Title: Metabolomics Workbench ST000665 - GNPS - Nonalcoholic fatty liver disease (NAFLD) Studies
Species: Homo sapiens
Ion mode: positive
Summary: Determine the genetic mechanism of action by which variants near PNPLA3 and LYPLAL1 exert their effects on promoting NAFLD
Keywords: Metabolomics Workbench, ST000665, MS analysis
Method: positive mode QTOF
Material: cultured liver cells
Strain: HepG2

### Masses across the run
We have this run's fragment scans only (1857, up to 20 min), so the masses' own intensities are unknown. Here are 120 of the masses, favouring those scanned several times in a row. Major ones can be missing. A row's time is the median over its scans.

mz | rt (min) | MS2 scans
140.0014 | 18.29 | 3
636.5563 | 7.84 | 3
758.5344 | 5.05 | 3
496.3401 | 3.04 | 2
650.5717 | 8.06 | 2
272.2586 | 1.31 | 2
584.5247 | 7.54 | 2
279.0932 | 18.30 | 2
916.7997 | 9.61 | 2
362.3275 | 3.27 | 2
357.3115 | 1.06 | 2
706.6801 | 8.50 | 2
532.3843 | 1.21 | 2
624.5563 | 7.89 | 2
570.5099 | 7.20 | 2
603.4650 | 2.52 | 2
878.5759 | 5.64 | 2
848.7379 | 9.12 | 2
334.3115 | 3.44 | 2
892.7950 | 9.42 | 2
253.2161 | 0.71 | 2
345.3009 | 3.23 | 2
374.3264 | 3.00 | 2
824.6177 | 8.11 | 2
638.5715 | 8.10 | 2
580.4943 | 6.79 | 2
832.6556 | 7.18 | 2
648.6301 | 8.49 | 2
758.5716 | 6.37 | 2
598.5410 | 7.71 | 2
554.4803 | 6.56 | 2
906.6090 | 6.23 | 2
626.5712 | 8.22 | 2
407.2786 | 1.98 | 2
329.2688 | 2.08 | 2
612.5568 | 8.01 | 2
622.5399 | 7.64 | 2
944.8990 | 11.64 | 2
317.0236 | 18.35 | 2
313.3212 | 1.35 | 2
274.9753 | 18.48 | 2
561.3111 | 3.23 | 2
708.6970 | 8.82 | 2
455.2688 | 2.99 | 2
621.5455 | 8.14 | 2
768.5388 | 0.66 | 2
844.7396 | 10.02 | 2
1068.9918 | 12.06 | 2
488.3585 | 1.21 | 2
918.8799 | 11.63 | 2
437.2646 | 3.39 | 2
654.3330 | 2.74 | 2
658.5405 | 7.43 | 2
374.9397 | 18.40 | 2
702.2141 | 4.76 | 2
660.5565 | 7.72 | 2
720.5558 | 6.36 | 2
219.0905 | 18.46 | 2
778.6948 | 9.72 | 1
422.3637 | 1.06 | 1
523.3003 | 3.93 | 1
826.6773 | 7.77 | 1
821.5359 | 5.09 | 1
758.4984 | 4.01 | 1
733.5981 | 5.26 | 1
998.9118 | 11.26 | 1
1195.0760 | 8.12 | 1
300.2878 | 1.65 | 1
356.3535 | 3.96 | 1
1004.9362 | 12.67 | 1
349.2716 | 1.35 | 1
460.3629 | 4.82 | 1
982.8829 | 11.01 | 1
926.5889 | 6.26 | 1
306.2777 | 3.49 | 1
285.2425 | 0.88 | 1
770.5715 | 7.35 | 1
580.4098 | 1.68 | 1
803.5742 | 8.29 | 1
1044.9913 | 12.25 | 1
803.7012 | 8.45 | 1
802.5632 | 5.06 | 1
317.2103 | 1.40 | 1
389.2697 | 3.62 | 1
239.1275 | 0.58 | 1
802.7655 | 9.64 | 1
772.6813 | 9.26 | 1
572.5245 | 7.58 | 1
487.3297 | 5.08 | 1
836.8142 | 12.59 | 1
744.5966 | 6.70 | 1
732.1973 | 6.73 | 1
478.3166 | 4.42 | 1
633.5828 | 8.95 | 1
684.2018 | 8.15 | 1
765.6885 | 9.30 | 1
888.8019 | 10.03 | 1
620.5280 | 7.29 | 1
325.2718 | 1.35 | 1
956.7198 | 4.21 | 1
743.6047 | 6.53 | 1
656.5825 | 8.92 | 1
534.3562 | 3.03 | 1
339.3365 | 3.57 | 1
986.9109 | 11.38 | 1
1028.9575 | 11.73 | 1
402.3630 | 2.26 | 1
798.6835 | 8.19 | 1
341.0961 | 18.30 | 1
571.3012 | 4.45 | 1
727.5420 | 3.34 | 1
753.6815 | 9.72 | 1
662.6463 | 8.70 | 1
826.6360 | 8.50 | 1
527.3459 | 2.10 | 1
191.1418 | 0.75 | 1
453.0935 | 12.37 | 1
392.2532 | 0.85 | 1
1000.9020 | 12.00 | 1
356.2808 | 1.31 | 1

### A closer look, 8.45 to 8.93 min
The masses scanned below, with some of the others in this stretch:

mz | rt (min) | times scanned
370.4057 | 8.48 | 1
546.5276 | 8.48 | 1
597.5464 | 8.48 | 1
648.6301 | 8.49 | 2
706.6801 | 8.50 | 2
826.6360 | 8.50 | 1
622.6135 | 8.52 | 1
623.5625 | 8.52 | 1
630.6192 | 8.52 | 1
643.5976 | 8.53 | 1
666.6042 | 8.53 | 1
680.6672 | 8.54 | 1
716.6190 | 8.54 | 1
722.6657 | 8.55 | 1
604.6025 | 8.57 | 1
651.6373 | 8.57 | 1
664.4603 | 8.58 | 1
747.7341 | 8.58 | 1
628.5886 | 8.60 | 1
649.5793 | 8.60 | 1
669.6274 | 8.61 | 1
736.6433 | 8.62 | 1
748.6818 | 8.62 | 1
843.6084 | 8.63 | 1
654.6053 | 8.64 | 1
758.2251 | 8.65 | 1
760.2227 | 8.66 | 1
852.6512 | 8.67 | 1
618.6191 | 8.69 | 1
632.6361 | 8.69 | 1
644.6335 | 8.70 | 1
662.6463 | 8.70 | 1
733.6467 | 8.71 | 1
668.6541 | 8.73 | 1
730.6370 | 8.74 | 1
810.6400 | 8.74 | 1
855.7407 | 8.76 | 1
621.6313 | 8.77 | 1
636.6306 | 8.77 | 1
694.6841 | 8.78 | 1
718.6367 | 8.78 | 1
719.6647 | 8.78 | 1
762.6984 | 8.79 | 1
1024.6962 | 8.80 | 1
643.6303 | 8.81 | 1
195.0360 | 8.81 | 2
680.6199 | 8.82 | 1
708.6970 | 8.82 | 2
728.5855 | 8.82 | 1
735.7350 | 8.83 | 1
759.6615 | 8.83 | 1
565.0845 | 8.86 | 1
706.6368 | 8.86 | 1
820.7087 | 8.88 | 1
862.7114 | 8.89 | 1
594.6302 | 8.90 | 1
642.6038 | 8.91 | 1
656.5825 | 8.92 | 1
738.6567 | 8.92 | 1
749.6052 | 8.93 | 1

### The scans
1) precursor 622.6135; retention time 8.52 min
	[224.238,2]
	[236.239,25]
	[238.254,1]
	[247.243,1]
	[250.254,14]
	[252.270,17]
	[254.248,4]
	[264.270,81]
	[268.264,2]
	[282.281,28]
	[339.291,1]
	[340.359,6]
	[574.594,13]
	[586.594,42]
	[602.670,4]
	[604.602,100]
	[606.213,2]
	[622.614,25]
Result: ceramide; Cer 40:1;O2; C40H79NO3; [M+H]+. Sum composition; the individual chains are not resolved.
Fragment ions:
- 236.239 C16H30N+
- 250.254 C17H32N+
- 252.270 C17H34N+
- 254.248 C16H32NO+
- 264.270 C18H34N+
- 282.281 C18H36NO+
- 340.359 C22H46NO+
- 574.594 C39H76NO+ (loss of CH4O2)
- 586.594 C40H76NO+ (loss of 2 H2O)
- 604.602 C40H78NO2+ (loss of H2O)
- 622.614 precursor

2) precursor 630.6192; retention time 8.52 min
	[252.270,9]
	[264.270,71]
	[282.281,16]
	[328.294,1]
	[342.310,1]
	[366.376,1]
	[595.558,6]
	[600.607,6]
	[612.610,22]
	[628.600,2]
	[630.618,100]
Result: The ion is C42H80NO2+. Class: Sphingolipids.
Fragment ions:
- 252.270 C17H34N+
- 264.270 C18H34N+
- 282.281 C18H36NO+
- 600.607 C41H78NO+ (loss of CH2O)
- 612.610 C42H78NO+ (loss of H2O)
- 630.618 precursor

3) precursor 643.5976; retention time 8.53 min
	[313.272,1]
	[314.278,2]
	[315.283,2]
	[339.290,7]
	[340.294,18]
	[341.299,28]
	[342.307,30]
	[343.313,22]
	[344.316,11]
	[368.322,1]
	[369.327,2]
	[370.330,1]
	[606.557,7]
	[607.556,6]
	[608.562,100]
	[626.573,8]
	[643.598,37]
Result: Tentative composition C38H79N2O5+.
Fragment ions:
- 339.290 C21H39O3+
- 343.313 C23H39N2+
- 344.316 C20H42NO3+
- 608.562 C38H74NO4+ (loss of H2O + NH3)
- 626.573 C38H76NO5+ (loss of NH3)
- 643.598 precursor

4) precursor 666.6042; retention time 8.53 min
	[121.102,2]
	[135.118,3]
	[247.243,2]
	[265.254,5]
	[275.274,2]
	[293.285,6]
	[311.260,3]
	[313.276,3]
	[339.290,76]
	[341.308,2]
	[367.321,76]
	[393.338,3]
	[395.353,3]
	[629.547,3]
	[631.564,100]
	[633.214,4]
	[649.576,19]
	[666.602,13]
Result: DG 18:1_20:1, C41H76O5, [M+NH4]+; diacylglycerol by its class-specific fragments. Chain lengths come from the fragments; sn-positions and double-bond positions are open.
Fragment ions:
- 265.254 C18H33O+
- 293.285 C20H37O+
- 339.290 C21H39O3+
- 367.321 C23H43O3+
- 631.564 C41H75O4+ (loss of H2O + NH3)
- 649.576 C41H77O5+ (loss of NH3)
- 666.602 precursor

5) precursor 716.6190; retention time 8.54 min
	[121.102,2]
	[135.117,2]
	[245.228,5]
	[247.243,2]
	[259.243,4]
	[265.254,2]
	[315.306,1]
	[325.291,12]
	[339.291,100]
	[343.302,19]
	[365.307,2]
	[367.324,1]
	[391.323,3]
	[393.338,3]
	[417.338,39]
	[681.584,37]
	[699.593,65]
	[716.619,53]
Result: DG 18:1_24:4, C45H78O5, [M+NH4]+; diacylglycerol by its class-specific fragments. Chain lengths come from the fragments; sn-positions and double-bond positions are open.
Fragment ions:
- 245.228 C18H29+
- 325.291 C24H37+
- 339.291 C21H39O3+
- 343.302 C24H39O+
- 417.338 C27H45O3+
- 681.584 C45H77O4+ (loss of H2O + NH3)
- 699.593 C45H79O5+ (loss of NH3)
- 716.619 precursor

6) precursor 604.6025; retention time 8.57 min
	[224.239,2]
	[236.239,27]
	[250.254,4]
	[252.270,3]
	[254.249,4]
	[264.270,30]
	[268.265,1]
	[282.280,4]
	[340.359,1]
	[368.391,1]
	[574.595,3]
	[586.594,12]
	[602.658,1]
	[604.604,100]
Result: Comes out with scan 1, and the two masses fit one molecule, C40H79NO3, as [M+H]+ there and [M+H-H2O]+ here. The ion is then C40H78NO2+.
Fragment ions:
- 224.239 C15H30N+
- 236.239 C16H30N+
- 250.254 C17H32N+
- 252.270 C17H34N+
- 254.249 C16H32NO+
- 264.270 C18H34N+
- 282.280 C18H36NO+
- 368.391 C24H50NO+
- 574.595 C39H76NO+ (loss of CH2O)
- 586.594 C40H76NO+ (loss of H2O)
- 604.604 precursor

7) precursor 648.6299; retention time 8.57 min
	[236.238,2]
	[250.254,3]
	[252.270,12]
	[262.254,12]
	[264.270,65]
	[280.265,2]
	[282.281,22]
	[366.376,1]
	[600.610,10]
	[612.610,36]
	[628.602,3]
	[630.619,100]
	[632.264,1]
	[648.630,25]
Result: ceramide; Cer 18:1;O2/24:1; C42H81NO3; [M+H]+. Double-bond positions are not determined.
Fragment ions:
- 252.270 C17H34N+
- 262.254 C18H32N+
- 264.270 C18H34N+
- 282.281 C18H36NO+
- 600.610 C41H78NO+ (loss of CH4O2)
- 612.610 C42H78NO+ (loss of 2 H2O)
- 630.619 C42H80NO2+ (loss of H2O)
- 648.630 precursor

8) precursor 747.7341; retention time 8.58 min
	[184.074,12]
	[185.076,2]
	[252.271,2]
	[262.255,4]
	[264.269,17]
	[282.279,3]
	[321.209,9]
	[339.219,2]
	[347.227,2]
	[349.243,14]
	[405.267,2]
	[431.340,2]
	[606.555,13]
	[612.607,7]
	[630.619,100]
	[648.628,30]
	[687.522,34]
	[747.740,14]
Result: Tentatively the lipid Cer 48:3;O2 (C48H91NO3, [M+NH4]+).
Fragment ions:
- 264.269 C18H34N+
- 630.619 C42H80NO2+ (loss of C6H15NO)
- 648.628 C42H82NO3+ (loss of C6H13N)
- 747.740 precursor

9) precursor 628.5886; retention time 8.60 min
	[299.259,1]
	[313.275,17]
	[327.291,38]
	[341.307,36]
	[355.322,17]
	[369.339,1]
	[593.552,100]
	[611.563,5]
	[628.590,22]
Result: Fragments are those of a diacylglycerol. Mass fits DG 35:0, C38H74O5, as [M+NH4]+.
Fragment ions:
- 313.275 C19H37O3+
- 327.291 C20H39O3+
- 341.307 C21H41O3+
- 355.322 C22H43O3+
- 593.552 C38H73O4+ (loss of H2O + NH3)
- 611.563 C38H75O5+ (loss of NH3)
- 628.590 precursor

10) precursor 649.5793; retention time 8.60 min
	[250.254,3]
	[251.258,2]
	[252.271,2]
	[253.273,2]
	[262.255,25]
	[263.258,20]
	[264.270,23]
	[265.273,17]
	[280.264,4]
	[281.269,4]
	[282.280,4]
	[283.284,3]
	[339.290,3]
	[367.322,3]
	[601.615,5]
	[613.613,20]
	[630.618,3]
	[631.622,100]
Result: Appears at about the same time as scan 4, and the two masses fit one molecule, C41H76O5, as [M+NH4]+ there and [M+H]+ here. That would make the ion C41H77O5+.

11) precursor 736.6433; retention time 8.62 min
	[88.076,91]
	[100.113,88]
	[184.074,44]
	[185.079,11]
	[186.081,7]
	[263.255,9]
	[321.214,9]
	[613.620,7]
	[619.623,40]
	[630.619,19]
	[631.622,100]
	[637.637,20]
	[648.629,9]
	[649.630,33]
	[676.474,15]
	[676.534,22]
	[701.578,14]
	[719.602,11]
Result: Small ions: 100.113 C6H14N+, 88.076 C4H10NO+. No formula scored well. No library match.

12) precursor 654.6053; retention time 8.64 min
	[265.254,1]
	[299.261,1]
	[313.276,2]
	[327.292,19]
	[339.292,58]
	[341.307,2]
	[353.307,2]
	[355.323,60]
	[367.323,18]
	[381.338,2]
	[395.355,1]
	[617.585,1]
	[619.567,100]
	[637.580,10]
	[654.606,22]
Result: diacylglycerol; DG 18:1_19:0; C40H76O5; [M+NH4]+.
Fragment ions:
- 327.292 C20H39O3+
- 339.292 C21H39O3+
- 355.323 C22H43O3+
- 367.323 C23H43O3+
- 619.567 C40H75O4+ (loss of H2O + NH3)
- 637.580 C40H77O5+ (loss of NH3)
- 654.606 precursor

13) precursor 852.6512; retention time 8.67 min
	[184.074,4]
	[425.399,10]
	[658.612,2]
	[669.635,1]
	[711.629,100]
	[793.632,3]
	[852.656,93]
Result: Level 3: PE 44:4 | C49H90NO8P | [M+H]+.
Fragment ions:
- 425.399 C27H53O3+
- 711.629 C47H83O4+ (loss of C2H8NO4P)
- 852.656 precursor

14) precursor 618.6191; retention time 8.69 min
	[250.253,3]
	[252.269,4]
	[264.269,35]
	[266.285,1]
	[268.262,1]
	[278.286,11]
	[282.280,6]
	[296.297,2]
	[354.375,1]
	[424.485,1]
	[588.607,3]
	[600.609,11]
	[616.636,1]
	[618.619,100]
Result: Lipid: Cer 41:1;O2 (C41H81NO3, [M+H-H2O]+).
Fragment ions:
- 250.253 C17H32N+
- 252.269 C17H34N+
- 264.269 C18H34N+
- 278.286 C19H36N+
- 282.280 C18H36NO+
- 296.297 C19H38NO+
- 588.607 C40H78NO+ (loss of CH2O)
- 600.609 C41H78NO+ (loss of H2O)
- 618.619 precursor

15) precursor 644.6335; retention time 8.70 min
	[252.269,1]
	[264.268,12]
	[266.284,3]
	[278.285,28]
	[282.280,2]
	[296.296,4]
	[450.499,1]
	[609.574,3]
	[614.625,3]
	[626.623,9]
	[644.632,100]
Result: The ion is C43H82NO2+. Class: Sphingolipids. This scan alone may not settle the call.
Fragment ions:
- 264.268 C18H34N+
- 266.284 C18H36N+
- 278.285 C19H36N+
- 282.280 C18H36NO+
- 296.296 C19H38NO+
- 614.625 C42H80NO+ (loss of CH2O)
- 626.623 C43H80NO+ (loss of H2O)
- 644.632 precursor

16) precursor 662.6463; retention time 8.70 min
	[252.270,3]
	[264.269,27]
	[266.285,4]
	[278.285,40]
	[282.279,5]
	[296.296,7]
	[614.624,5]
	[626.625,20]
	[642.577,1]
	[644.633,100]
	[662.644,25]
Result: Tentatively the lipid Cer 43:2;O2 (C43H83NO3, [M+H]+).
Fragment ions:
- 264.269 C18H34N+
- 266.285 C18H36N+
- 278.285 C19H36N+
- 282.279 C18H36NO+
- 296.296 C19H38NO+
- 614.624 C42H80NO+ (loss of CH4O2)
- 626.625 C43H80NO+ (loss of 2 H2O)
- 644.633 C43H82NO2+ (loss of H2O)
- 662.644 precursor

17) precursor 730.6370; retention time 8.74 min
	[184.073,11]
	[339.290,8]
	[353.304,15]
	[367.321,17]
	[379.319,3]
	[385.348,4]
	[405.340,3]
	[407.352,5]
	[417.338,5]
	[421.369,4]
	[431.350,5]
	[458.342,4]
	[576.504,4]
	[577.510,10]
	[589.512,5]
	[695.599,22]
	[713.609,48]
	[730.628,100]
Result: Neutral losses: NH3 to 713.609, H2O + NH3 to 695.599. Formula candidates: C46H84NO5+, score 0.80. If right, neutral C46H80O5, [M+NH4]+. Assuming C46H84NO5+: assigned product ions: 713.609 C46H81O5+, 695.599 C46H79O4+, 576.504 C36H66NO4+, 431.350 C28H47O3+, 421.369 C27H49O3+, 417.338 C27H45O3+, 407.352 C26H47O3+, 405.340 C26H45O3+, 385.348 C27H45O+, 379.319 C24H43O3+, 367.321 C23H43O3+, 353.304 C22H41O3+, 339.290 C21H39O3+. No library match.

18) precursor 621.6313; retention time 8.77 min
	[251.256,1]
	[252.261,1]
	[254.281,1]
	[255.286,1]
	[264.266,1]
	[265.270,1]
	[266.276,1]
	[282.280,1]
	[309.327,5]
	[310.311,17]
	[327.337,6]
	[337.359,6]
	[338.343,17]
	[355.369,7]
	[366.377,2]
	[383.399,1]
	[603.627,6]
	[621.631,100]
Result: Ion C40H81N2O2+, likely [M+H]+ of C40H80N2O2; structure open.
Fragment ions:
- 282.280 C18H36NO+
- 309.327 C20H41N2+
- 310.311 C20H40NO+
- 327.337 C20H43N2O+
- 337.359 C22H45N2+
- 338.343 C22H44NO+
- 355.369 C22H47N2O+
- 383.399 C24H51N2O+
- 621.631 precursor
Structure candidates for C40H80N2O2 [M+H]+, most likely first:
- 21% CCCCCCCCCCCCCCCCCCCC(=O)NCCNC(=O)CCCCCCCCCCCCCCCCC (in silico)
- 79% none of these

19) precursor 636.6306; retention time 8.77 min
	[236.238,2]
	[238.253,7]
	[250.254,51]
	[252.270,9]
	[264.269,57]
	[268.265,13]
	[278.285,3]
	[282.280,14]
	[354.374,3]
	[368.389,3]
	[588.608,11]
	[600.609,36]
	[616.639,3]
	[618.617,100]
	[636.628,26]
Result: Comes out with scan 14, and together they fit one molecule, C41H81NO3, as [M+H-H2O]+ there and [M+H]+ here. ceramide; Cer 41:1;O2; C41H81NO3; [M+H]+. Sum composition; the individual chains are not resolved.
Fragment ions:
- 238.253 C16H32N+
- 250.254 C17H32N+
- 252.270 C17H34N+
- 264.269 C18H34N+
- 268.265 C17H34NO+
- 282.280 C18H36NO+
- 588.608 C40H78NO+ (loss of CH4O2)
- 600.609 C41H78NO+ (loss of 2 H2O)
- 618.617 C41H80NO2+ (loss of H2O)
- 636.628 precursor

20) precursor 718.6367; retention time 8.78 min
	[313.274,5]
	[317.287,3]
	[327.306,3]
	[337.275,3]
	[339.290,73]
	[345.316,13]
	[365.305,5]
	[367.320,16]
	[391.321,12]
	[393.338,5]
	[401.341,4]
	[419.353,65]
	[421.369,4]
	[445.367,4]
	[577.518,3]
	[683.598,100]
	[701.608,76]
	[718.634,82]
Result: Level 3: DG 18:1_24:3 | C45H80O5 | [M+NH4]+.
Fragment ions:
- 313.274 C19H37O3+
- 339.290 C21H39O3+
- 345.316 C24H41O+
- 365.305 C23H41O3+
- 367.320 C23H43O3+
- 391.321 C25H43O3+
- 393.338 C25H45O3+
- 419.353 C27H47O3+
- 421.369 C27H49O3+
- 683.598 C45H79O4+ (loss of H2O + NH3)
- 701.608 C45H81O5+ (loss of NH3)
- 718.634 precursor

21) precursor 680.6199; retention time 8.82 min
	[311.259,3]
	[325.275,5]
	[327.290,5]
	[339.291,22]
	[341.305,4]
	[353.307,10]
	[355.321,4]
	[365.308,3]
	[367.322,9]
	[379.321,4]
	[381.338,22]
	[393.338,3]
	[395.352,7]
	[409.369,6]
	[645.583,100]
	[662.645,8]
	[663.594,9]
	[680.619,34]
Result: [M+NH4]+ of DG 39:2, C42H78O5 (rule-based lipid annotation).
Fragment ions:
- 325.275 C20H37O3+
- 327.290 C20H39O3+
- 339.291 C21H39O3+
- 341.305 C21H41O3+
- 353.307 C22H41O3+
- 355.321 C22H43O3+
- 367.322 C23H43O3+
- 381.338 C24H45O3+
- 395.352 C25H47O3+
- 409.369 C26H49O3+
- 645.583 C42H77O4+ (loss of H2O + NH3)
- 663.594 C42H79O5+ (loss of NH3)
- 680.619 precursor

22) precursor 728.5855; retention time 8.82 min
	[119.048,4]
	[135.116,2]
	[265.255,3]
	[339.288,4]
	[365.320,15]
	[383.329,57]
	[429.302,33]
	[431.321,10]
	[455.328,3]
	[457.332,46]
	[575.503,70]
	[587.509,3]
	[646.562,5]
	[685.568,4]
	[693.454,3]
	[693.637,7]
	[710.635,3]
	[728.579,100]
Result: Tentative composition C45H78NO6+.
Fragment ions:
- 265.255 C18H33O+
- 339.288 C21H39O3+
- 365.320 C27H41+
- 383.329 C27H43O+
- 429.302 C27H41O4+
- 457.332 C29H45O4+
- 575.503 C37H67O4+ (loss of C8H11NO2)
- 646.562 C44H72NO2+
- 728.579 precursor

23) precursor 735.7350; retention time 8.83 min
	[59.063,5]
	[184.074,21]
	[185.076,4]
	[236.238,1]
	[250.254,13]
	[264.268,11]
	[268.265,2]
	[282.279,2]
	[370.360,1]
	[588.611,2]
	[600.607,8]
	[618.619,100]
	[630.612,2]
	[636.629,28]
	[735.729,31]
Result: Tentatively the lipid Cer 47:2;O2 (C47H91NO3, [M+NH4]+).
Fragment ions:
- 250.254 C17H32N+
- 264.268 C18H34N+
- 618.619 C41H80NO2+ (loss of C6H15NO)
- 636.629 C41H82NO3+ (loss of C6H13N)
- 735.729 precursor

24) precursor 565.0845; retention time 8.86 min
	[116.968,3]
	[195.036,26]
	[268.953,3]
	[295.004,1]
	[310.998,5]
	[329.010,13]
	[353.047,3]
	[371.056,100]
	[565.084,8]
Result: Formula candidates: C27H22N2O8PS+, score 0.13. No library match.

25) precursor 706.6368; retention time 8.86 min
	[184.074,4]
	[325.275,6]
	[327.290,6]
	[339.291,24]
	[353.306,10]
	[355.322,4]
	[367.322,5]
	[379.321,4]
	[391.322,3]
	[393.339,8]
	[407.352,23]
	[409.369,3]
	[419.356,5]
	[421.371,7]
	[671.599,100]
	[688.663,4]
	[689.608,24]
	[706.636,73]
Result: Fragments are those of a diacylglycerol. Mass fits DG 41:3, C44H80O5, as [M+NH4]+.
Fragment ions:
- 325.275 C20H37O3+
- 327.290 C20H39O3+
- 339.291 C21H39O3+
- 353.306 C22H41O3+
- 367.322 C23H43O3+
- 379.321 C24H43O3+
- 393.339 C25H45O3+
- 407.352 C26H47O3+
- 419.356 C27H47O3+
- 421.371 C27H49O3+
- 671.599 C44H79O4+ (loss of H2O + NH3)
- 689.608 C44H81O5+ (loss of NH3)
- 706.636 precursor

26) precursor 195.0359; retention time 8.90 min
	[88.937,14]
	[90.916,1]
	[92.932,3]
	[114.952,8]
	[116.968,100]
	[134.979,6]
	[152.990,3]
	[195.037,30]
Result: Likely inorganic or metal-containing ion.

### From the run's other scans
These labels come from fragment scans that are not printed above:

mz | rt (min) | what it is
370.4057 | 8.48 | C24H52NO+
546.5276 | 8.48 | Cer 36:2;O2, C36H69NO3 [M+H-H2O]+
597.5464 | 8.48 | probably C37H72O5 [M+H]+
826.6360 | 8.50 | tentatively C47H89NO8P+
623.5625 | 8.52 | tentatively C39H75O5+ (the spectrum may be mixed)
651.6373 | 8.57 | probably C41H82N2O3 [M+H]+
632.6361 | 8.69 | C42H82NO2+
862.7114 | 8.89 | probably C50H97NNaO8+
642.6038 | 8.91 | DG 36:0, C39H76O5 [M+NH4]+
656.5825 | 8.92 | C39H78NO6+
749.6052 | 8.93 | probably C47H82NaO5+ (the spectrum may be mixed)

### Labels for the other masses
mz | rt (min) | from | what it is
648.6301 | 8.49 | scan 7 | Cer 18:1;O2/24:1, C42H81NO3 [M+H]+
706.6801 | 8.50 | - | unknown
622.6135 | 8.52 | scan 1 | Cer 40:1;O2, C40H79NO3 [M+H]+
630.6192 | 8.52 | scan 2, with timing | probably [M+H-H2O]+ of the molecule that gives 648.6301 (Cer 18:1;O2/24:1)
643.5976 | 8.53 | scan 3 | tentatively C38H79N2O5+
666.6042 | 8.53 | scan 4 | DG 18:1_20:1, C41H76O5 [M+NH4]+
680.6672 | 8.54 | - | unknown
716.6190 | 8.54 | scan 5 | DG 18:1_24:4, C45H78O5 [M+NH4]+
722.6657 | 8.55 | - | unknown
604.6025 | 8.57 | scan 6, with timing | probably [M+H-H2O]+ of the molecule that gives 622.6135 (Cer 40:1;O2)
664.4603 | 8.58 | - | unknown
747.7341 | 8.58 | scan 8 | tentatively Cer 48:3;O2, C48H91NO3 [M+NH4]+
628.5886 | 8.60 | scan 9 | DG 35:0, C38H74O5 [M+NH4]+
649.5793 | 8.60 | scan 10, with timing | probably [M+H]+ of the molecule that gives 666.6042 (DG 18:1_20:1)
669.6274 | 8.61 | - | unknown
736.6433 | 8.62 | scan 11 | unknown
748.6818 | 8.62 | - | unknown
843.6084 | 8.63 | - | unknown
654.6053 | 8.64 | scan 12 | DG 18:1_19:0, C40H76O5 [M+NH4]+
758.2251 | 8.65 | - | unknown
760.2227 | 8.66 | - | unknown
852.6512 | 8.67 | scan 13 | PE 44:4, C49H90NO8P [M+H]+
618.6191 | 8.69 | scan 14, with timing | probably [M+H-H2O]+ of the molecule that gives 636.6306 (Cer 41:1;O2)
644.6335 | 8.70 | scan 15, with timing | probably [M+H-H2O]+ of the molecule that gives 662.6463 (tentatively Cer 43:2;O2)
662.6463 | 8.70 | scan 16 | tentatively Cer 43:2;O2, C43H83NO3 [M+H]+
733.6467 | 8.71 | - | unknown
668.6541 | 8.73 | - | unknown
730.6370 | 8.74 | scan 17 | unknown
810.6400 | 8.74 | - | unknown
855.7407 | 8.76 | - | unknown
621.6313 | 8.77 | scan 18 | probably C40H80N2O2 [M+H]+
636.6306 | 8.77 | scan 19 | Cer 41:1;O2, C41H81NO3 [M+H]+
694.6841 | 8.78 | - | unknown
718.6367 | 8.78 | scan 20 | DG 18:1_24:3, C45H80O5 [M+NH4]+
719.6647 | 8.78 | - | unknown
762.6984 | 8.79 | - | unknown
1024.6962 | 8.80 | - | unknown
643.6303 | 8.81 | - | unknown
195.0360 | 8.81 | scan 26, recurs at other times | probably an inorganic or metal-containing ion (perhaps background, or a peak's tail)
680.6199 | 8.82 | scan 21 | DG 39:2, C42H78O5 [M+NH4]+
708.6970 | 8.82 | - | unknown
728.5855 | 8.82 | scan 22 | tentatively C45H78NO6+
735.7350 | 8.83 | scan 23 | tentatively Cer 47:2;O2, C47H91NO3 [M+NH4]+
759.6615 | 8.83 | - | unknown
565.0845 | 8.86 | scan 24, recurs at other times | unknown (perhaps background, or a peak's tail)
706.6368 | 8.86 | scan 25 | DG 41:3, C44H80O5 [M+NH4]+
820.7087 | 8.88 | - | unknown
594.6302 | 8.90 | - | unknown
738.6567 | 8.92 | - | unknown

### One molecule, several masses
- At 8.49 min, 2 masses probably come from one molecule, Cer 18:1;O2/24:1 (C42H81NO3): 648.6301 [M+H]+ and 630.6192 [M+H-H2O]+.
- At 8.52 min, 2 masses probably come from one molecule, Cer 40:1;O2 (C40H79NO3): 622.6135 [M+H]+ and 604.6025 [M+H-H2O]+.
- At 8.53 min, 2 masses probably come from one molecule, DG 18:1_20:1 (C41H76O5): 666.6042 [M+NH4]+ and 649.5793 [M+H]+.
- At 8.70 min, 2 masses probably come from one molecule, tentatively Cer 43:2;O2 (C43H83NO3): 662.6463 [M+H]+ and 644.6335 [M+H-H2O]+.
- At 8.77 min, 2 masses probably come from one molecule, Cer 41:1;O2 (C41H81NO3): 636.6306 [M+H]+ and 618.6191 [M+H-H2O]+.